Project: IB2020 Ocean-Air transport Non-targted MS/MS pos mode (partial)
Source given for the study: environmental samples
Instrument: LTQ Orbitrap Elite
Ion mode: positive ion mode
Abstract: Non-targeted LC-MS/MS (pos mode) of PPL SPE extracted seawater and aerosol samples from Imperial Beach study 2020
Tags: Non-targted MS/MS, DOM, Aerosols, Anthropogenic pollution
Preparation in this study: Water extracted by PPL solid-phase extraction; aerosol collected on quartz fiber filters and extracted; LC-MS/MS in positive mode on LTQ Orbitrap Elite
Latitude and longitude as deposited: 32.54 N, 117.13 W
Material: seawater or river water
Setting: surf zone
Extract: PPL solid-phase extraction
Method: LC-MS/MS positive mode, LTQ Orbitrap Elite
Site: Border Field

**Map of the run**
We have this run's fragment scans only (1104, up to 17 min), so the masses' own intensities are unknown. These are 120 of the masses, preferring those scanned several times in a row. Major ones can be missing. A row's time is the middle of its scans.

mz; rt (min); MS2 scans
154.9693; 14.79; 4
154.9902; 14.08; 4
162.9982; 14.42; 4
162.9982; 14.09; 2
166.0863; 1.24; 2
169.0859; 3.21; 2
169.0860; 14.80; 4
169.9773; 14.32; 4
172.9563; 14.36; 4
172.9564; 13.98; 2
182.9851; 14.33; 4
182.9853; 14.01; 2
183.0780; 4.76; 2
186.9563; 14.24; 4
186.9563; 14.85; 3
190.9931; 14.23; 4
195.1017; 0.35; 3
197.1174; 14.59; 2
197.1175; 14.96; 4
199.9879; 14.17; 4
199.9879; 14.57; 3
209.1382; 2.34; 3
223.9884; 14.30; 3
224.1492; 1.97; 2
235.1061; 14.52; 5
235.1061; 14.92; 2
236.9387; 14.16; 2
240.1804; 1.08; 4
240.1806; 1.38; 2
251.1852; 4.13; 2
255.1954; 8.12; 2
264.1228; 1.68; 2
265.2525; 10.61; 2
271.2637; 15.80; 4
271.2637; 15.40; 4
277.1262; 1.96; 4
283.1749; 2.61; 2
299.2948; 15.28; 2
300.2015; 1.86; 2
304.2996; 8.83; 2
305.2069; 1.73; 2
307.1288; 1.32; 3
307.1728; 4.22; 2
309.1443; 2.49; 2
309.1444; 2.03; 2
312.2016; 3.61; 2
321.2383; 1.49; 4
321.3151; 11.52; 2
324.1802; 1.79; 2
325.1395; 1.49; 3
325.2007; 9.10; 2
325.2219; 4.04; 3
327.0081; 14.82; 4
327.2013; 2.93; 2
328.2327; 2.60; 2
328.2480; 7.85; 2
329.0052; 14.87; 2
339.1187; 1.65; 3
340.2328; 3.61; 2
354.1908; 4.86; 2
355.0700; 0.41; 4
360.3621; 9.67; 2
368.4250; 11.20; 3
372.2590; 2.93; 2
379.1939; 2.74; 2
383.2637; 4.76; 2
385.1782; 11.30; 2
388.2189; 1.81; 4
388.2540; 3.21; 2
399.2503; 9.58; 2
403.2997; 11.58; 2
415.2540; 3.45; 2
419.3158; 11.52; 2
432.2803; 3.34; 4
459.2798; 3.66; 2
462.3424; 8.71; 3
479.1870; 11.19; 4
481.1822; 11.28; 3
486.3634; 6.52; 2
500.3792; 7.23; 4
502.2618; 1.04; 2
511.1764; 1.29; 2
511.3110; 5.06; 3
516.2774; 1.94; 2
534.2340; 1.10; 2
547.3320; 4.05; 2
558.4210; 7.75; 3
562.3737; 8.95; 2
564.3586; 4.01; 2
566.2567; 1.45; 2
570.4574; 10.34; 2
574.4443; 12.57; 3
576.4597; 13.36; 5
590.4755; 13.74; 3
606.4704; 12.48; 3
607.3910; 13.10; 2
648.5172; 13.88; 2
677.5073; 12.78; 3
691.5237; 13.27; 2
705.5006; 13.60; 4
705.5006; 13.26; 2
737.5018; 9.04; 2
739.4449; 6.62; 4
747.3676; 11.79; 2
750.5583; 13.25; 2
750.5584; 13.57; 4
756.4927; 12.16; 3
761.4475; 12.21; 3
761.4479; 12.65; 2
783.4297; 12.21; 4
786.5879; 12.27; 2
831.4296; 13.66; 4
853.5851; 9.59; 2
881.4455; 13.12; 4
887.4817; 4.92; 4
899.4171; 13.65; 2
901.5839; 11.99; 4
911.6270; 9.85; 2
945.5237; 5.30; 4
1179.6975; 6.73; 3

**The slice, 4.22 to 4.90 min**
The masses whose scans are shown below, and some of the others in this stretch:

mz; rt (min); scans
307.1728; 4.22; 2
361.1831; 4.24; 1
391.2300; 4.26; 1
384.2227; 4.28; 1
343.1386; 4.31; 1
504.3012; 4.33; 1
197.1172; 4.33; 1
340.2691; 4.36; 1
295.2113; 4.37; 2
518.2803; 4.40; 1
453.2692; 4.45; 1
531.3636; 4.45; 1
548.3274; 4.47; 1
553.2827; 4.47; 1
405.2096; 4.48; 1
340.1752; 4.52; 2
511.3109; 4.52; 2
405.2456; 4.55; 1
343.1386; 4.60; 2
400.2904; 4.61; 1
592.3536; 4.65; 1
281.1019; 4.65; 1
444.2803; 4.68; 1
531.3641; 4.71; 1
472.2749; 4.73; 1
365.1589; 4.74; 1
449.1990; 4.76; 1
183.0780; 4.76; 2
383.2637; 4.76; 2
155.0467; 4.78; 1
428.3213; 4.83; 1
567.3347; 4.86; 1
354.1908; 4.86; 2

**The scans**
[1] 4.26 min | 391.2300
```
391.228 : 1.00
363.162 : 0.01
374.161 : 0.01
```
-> Ion formula probably C17H36NaO8+. Another ion of the same compound would help confirm this.

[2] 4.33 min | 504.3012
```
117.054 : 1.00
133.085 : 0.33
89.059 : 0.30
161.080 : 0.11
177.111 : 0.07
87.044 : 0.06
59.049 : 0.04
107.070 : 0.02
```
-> Likely COC(=O)COCCOCCOCCOCCOCCOCCOCCOCCOCCO (C21H42O12, [M+NH4]+).
Possible structures for C21H42O12 [M+NH4]+ (probability): COC(=O)COCCOCCOCCOCCOCCOCCOCCOCCOCCO 79% | other 21%
Assigned peaks: 87.044 C4H7O2+ | 89.059 C4H9O2+ from *CCOCCO | 117.054 C5H9O3+ | 133.085 C6H13O3+ from *CCOCCOCCO | 161.080 C7H13O4+ | 177.111 C8H17O4+ from *CCOCCOCCOCCO

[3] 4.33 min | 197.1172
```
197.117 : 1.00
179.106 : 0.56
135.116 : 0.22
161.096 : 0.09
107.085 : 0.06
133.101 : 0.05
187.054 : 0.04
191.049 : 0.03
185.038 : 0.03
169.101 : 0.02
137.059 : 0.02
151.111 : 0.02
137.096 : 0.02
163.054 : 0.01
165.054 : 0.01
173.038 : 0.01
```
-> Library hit: Loliolide; C11H16O3; [M+H]+; CC12CC(O)CC(C)(C)C1=CC(=O)O2.
Assigned peaks: 107.085 C8H11+ (C3H6O3 lost) | 133.101 C10H13+ (CH2O2 + H2O lost) | 135.116 C10H15+ (CH2O3 lost) | 137.059 C8H9O2+ (C3H8O lost) | 137.096 C9H13O+ (C2H4O2 lost) | 151.111 C10H15O+ (CH2O2 lost) | 161.096 C11H13O+ (2 H2O lost) | 179.106 C11H15O2+ (H2O lost) | 197.117 C11H17O3+ (precursor)

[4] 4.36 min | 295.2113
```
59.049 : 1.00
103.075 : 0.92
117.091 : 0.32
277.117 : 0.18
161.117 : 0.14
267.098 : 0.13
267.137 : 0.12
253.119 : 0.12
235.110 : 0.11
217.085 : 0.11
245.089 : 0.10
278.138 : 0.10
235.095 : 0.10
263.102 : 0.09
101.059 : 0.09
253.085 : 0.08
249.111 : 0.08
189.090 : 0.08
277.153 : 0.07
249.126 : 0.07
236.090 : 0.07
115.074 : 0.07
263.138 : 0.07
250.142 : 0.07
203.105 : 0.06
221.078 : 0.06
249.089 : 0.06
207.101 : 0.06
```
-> Likely formula C14H30O6 ([M+H]+, ion C14H31O6+).
Assigned peaks: 59.049 C3H7O+ | 101.059 C5H9O2+ | 103.075 C5H11O2+ (C9H20O4 lost) | 115.074 C6H11O2+ | 117.091 C6H13O2+ (C8H18O4 lost) | 161.117 C8H17O3+ (C6H14O3 lost)

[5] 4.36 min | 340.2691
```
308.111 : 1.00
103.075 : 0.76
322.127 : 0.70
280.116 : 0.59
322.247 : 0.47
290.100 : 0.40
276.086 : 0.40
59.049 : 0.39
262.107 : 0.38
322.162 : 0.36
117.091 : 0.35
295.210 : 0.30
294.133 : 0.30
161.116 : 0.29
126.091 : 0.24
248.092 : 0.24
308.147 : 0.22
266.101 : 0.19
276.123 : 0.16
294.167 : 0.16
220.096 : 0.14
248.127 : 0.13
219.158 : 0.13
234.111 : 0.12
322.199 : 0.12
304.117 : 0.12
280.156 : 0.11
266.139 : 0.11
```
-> Mass differences fit C2H7N to 295.210. Fragments with one fitting formula: 126.091 C7H12NO+, 117.091 C6H13O2+, 103.075 C5H11O2+, 59.049 C3H7O+.

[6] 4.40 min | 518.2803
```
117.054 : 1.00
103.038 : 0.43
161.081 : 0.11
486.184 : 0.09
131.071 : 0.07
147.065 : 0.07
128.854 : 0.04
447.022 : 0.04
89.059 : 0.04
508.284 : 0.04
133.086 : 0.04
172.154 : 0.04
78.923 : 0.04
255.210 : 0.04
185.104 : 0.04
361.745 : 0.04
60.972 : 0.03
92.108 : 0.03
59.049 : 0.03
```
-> [M+NH4]+ of C21H40O13; best candidate, uncertain: COC(=O)COCCOCCOCCOCCOCCOCCOCCOCCOCC(=O)O. Likely class: Carboxylic acids and derivatives.
Possible structures for C21H40O13 [M+NH4]+ (probability): COC(=O)COCCOCCOCCOCCOCCOCCOCCOCCOCC(=O)O 63% | other 37%
Assigned peaks: 89.059 C4H9O2+ | 103.038 C4H7O3+ | 117.054 C5H9O3+ | 131.071 C6H11O3+ | 147.065 C6H11O4+ | 161.081 C7H13O4+

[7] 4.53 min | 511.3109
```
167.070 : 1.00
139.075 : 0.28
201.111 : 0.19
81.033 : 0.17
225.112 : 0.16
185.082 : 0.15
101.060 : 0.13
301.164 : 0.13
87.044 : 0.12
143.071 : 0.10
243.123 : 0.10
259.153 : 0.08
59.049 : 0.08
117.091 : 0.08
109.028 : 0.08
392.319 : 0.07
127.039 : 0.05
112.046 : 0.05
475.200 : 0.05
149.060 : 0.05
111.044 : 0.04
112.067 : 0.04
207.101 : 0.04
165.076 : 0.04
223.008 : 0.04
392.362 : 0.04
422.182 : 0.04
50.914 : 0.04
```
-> Likely formula C24H46O11 ([M+H]+, ion C24H47O11+).
Assigned peaks: 59.049 C3H7O+ | 81.033 C5H5O+ | 87.044 C4H7O2+ | 101.060 C5H9O2+ | 109.028 C6H5O2+ | 111.044 C6H7O2+ | 117.091 C6H13O2+ | 127.039 C6H7O3+ | 139.075 C8H11O2+ | 143.071 C7H11O3+ | 167.070 C9H11O3+ | 201.111 C10H17O4+ | 207.101 C12H15O3+ | 223.008 C6H7O9+ | 225.112 C12H17O4+ | 259.153 C13H23O5+

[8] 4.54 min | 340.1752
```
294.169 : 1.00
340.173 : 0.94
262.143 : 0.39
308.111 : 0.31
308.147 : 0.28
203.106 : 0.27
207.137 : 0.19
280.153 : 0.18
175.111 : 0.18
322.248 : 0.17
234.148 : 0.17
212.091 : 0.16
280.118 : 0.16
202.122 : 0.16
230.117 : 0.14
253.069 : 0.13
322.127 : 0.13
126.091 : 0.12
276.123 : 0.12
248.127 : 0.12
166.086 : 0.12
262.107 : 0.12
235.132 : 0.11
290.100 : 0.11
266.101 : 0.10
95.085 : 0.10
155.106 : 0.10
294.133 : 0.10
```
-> Likely formula C17H25NO6 ([M+H]+, ion C17H26NO6+).
Assigned peaks: 95.085 C7H11+ | 126.091 C7H12NO+ | 155.106 C9H15O2+ (C8H11NO4 lost) | 166.086 C9H12NO2+ (C8H14O4 lost) | 175.111 C12H15O+ (C5H11NO5 lost) | 202.122 C13H16NO+ (C4H10O5 lost) | 203.106 C13H15O2+ (C4H11NO4 lost) | 207.137 C13H19O2+ (C4H7NO4 lost) | 212.091 C10H14NO4+ (C7H12O2 lost) | 230.117 C14H16NO2+ | 234.148 C14H20NO2+ (C3H6O4 lost) | 235.132 C14H19O3+ (C3H7NO3 lost) | 248.127 C14H18NO3+ (C3H8O3 lost) | 253.069 C12H13O6+ (C5H13N lost) | 262.107 C14H16NO4+ | 262.143 C15H20NO3+ (C2H6O3 lost) | 266.101 C13H16NO5+ (C4H10O lost) | 276.123 C15H18NO4+ | 280.153 C15H22NO4+ (C2H4O2 lost) | 294.133 C15H20NO5+ (C2H6O lost) | 294.169 C16H24NO4+ (CH2O2 lost) | 340.173 C17H26NO6+ (precursor)

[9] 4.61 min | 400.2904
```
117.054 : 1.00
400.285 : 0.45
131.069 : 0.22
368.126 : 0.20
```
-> Ion formula probably C18H42NO8+. Another ion of the same compound would help confirm this.
Assigned peaks: 117.054 C5H9O3+ | 131.069 C6H11O3+ | 400.285 C18H42NO8+ (precursor)

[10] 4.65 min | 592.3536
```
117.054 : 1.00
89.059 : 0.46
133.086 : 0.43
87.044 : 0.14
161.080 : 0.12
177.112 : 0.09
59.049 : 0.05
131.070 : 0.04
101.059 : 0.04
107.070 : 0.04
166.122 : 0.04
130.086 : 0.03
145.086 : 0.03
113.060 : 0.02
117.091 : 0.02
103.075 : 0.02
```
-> Likely COC(=O)COCCOCCOCCOCCOCCOCCOCCOCCOCCOCCOCCO (C25H50O14, [M+NH4]+). Likely class: Carboxylic acids and derivatives.
Possible structures for C25H50O14 [M+NH4]+ (probability): COC(=O)COCCOCCOCCOCCOCCOCCOCCOCCOCCOCCOCCO 73% | other 27%
Assigned peaks: 59.049 C3H7O+ | 87.044 C4H7O2+ | 89.059 C4H9O2+ from *CCOCCO | 117.054 C5H9O3+ | 131.070 C6H11O3+ | 133.086 C6H13O3+ from *CCOCCOCCO | 161.080 C7H13O4+ | 177.112 C8H17O4+ from *CCOCCOCCOCCO

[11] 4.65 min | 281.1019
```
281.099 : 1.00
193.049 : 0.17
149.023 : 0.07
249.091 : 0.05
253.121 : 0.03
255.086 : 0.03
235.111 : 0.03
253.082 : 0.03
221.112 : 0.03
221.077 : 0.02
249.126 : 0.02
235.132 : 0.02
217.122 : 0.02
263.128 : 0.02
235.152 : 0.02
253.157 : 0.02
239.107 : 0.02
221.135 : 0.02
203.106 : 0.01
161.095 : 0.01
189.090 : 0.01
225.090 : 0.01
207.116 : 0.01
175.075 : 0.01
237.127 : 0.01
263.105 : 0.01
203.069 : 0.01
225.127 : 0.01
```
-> Tentative formulas, best first: C14H17O6+ 0.60. The first would be C14H16O6 as [M+H]+. Assuming C14H17O6+: peaks explained: 255.086 C12H15O6+, 203.106 C13H15O2+, 203.069 C12H11O3+, 193.049 C10H9O4+, 189.090 C12H13O2+, 175.075 C11H11O2+, 161.095 C11H13O+, 149.023 C8H5O3+.

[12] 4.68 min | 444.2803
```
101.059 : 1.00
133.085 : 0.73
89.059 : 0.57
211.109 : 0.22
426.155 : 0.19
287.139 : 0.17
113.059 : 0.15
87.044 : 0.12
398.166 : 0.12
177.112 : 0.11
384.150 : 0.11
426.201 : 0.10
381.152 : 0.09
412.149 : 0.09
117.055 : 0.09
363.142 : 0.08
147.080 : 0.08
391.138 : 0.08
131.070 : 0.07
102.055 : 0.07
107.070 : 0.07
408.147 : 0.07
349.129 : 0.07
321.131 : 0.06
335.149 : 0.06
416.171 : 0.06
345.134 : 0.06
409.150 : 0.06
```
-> Tentative formulas, best first: C19H42NO10+ 0.54. Assuming C19H42NO10+: assigned ions: 177.112 C8H17O4+, 147.080 C10H11O+, 133.085 C6H13O3+, 131.070 C6H11O3+, 117.055 C5H9O3+, 113.059 C6H9O2+, 107.070 C4H11O3+, 101.059 C5H9O2+, 89.059 C4H9O2+, 87.044 C4H7O2+.

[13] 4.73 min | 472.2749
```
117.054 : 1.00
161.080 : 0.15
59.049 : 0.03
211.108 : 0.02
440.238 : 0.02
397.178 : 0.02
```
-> Likely formula C20H38O11 ([M+NH4]+, ion C20H42NO11+).
Possible structures for C20H38O11 [M+NH4]+ (probability): CCOC(=O)CCOCCOCCOCCOCCOCCOCCOCC(=O)OC 39% | COC(=O)CCOCCOCCOCCOCCOCCOCCOCCC(=O)OC 3% | other 58%
Assigned peaks: 117.054 C5H9O3+ | 161.080 C7H13O4+

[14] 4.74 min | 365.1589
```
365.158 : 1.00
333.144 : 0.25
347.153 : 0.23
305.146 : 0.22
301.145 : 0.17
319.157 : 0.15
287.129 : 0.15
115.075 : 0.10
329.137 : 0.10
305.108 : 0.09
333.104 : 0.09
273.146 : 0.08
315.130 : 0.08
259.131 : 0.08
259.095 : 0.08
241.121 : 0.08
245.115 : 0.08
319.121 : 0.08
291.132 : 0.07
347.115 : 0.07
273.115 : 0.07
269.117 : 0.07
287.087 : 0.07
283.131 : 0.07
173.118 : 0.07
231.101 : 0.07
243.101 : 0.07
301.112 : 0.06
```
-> Composition C19H25O7+; not identified further. This scan alone may not settle the call.

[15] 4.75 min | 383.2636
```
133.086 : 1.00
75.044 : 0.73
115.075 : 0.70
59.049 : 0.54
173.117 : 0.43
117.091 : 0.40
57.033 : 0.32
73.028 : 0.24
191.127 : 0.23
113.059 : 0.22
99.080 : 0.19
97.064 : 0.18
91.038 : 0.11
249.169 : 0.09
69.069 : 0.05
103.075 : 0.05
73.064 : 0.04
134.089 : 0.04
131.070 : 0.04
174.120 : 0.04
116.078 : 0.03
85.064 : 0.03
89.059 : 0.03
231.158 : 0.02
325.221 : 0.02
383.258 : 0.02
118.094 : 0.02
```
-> Likely formula C18H38O8 ([M+H]+, ion C18H39O8+).
Assigned peaks: 57.033 C3H5O+ | 59.049 C3H7O+ | 69.069 C5H9+ | 73.028 C3H5O2+ | 73.064 C4H9O+ | 75.044 C3H7O2+ | 91.038 C3H7O3+ | 97.064 C6H9O+ | 99.080 C6H11O+ | 103.075 C5H11O2+ | 113.059 C6H9O2+ | 115.075 C6H11O2+ | 117.091 C6H13O2+ | 131.070 C6H11O3+ | 133.086 C6H13O3+ | 173.117 C9H17O3+ | 191.127 C9H19O4+ (C9H20O4 lost) | 249.169 C12H25O5+ (C6H14O3 lost) | 383.258 C18H39O8+ (precursor)

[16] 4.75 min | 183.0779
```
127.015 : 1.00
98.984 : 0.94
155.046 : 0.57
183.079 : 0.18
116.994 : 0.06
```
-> Triethyl phosphate, CCOP(=O)(OCC)OCC; C6H15O4P, [M+H]+. No standard was run.
Possible structures for C6H15O4P [M+H]+ (probability): Triethyl phosphate, CCOP(=O)(OCC)OCC 97% | other 3%
Assigned peaks: 98.984 H4O4P+ (C6H12 lost) | 127.015 C2H8O4P+ (C4H8 lost) | 155.046 C4H12O4P+ (C2H4 lost) | 183.079 C6H16O4P+ (precursor)

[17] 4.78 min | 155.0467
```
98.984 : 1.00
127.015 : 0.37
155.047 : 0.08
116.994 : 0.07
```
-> Composition C4H12O4P+; not identified further. May be an in-source fragment.
Assigned peaks: 98.984 H4O4P+ (C4H8 lost) | 127.015 C2H8O4P+ (C2H4 lost) | 155.047 C4H12O4P+ (precursor)

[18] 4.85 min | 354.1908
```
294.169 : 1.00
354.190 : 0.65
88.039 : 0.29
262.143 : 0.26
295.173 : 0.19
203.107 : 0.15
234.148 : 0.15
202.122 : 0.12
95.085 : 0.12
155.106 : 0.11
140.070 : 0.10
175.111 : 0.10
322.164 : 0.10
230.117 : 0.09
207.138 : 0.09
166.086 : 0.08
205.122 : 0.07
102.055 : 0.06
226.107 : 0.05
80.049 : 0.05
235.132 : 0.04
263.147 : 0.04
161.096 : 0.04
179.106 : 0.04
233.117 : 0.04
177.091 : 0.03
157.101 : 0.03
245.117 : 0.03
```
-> Likely formula C18H27NO6 ([M+H]+, ion C18H28NO6+).
Possible structures for C18H27NO6 [M+H]+ (probability): COC(=O)CC1C(C(C)=CC=CC(C)C(=O)OC)CNC1C(=O)OC (in silico) 14% | other 86%
Assigned peaks: 80.049 C5H6N+ | 88.039 C3H6NO2+ | 95.085 C7H11+ | 102.055 C4H8NO2+ | 140.070 C7H10NO2+ | 155.106 C9H15O2+ (C9H13NO4 lost) | 161.096 C11H13O+ (C7H15NO5 lost) | 166.086 C9H12NO2+ (C9H16O4 lost) | 175.111 C12H15O+ (C6H13NO5 lost) | 202.122 C13H16NO+ (C5H12O5 lost) | 203.107 C13H15O2+ (C5H13NO4 lost) | 205.122 C13H17O2+ (C5H11NO4 lost) | 207.138 C13H19O2+ (C5H9NO4 lost) | 226.107 C11H16NO4+ (C7H12O2 lost) | 234.148 C14H20NO2+ (C4H8O4 lost) | 235.132 C14H19O3+ (C4H9NO3 lost) | 262.143 C15H20NO3+ (C3H8O3 lost) | 294.169 C16H24NO4+ (C2H4O2 lost) | 322.164 C17H24NO5+ (CH4O lost) | 354.190 C18H28NO6+ (precursor)

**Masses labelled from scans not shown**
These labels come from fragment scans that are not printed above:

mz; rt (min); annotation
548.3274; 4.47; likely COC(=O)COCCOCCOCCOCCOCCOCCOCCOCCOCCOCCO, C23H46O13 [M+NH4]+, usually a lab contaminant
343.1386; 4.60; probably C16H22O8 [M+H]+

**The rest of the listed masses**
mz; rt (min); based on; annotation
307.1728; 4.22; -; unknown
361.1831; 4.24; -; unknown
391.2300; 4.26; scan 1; tentatively C17H36NaO8+
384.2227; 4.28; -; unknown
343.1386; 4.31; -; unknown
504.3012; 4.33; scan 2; likely COC(=O)COCCOCCOCCOCCOCCOCCOCCOCCOCCO, C21H42O12 [M+NH4]+, usually a lab contaminant
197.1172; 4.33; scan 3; putatively Loliolide, C11H16O3 [M+H]+
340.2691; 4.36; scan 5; unknown
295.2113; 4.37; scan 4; probably C14H30O6 [M+H]+
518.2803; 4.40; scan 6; tentatively COC(=O)COCCOCCOCCOCCOCCOCCOCCOCCOCC(=O)O, C21H40O13 [M+NH4]+, usually a lab contaminant
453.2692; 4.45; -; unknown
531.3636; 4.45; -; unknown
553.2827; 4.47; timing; probably [M+Na]+ of the molecule that gives 548.3274 (likely COC(=O)COCCOCCOCCOCCOCCOCCOCCOCCOCCOCCO), usually a lab contaminant
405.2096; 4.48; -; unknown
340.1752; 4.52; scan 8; probably C17H25NO6 [M+H]+
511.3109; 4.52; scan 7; probably C24H46O11 [M+H]+
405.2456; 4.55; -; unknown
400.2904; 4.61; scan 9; tentatively C18H42NO8+
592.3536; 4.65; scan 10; likely COC(=O)COCCOCCOCCOCCOCCOCCOCCOCCOCCOCCOCCO, C25H50O14 [M+NH4]+, usually a lab contaminant
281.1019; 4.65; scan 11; unknown
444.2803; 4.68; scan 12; unknown
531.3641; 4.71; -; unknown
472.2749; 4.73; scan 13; probably C20H38O11 [M+NH4]+
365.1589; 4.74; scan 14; probably C19H25O7+
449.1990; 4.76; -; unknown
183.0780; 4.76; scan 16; Triethyl phosphate, C6H15O4P [M+H]+, usually a lab contaminant
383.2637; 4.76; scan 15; probably C18H38O8 [M+H]+
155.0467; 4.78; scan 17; C4H12O4P+
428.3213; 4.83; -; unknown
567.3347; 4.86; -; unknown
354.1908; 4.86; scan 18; probably C18H27NO6 [M+H]+

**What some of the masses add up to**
- At 4.47 min, 2 masses probably come from one molecule, likely COC(=O)COCCOCCOCCOCCOCCOCCOCCOCCOCCOCCO (C23H46O13), usually a lab contaminant: 548.3274 [M+NH4]+ and 553.2827 [M+Na]+.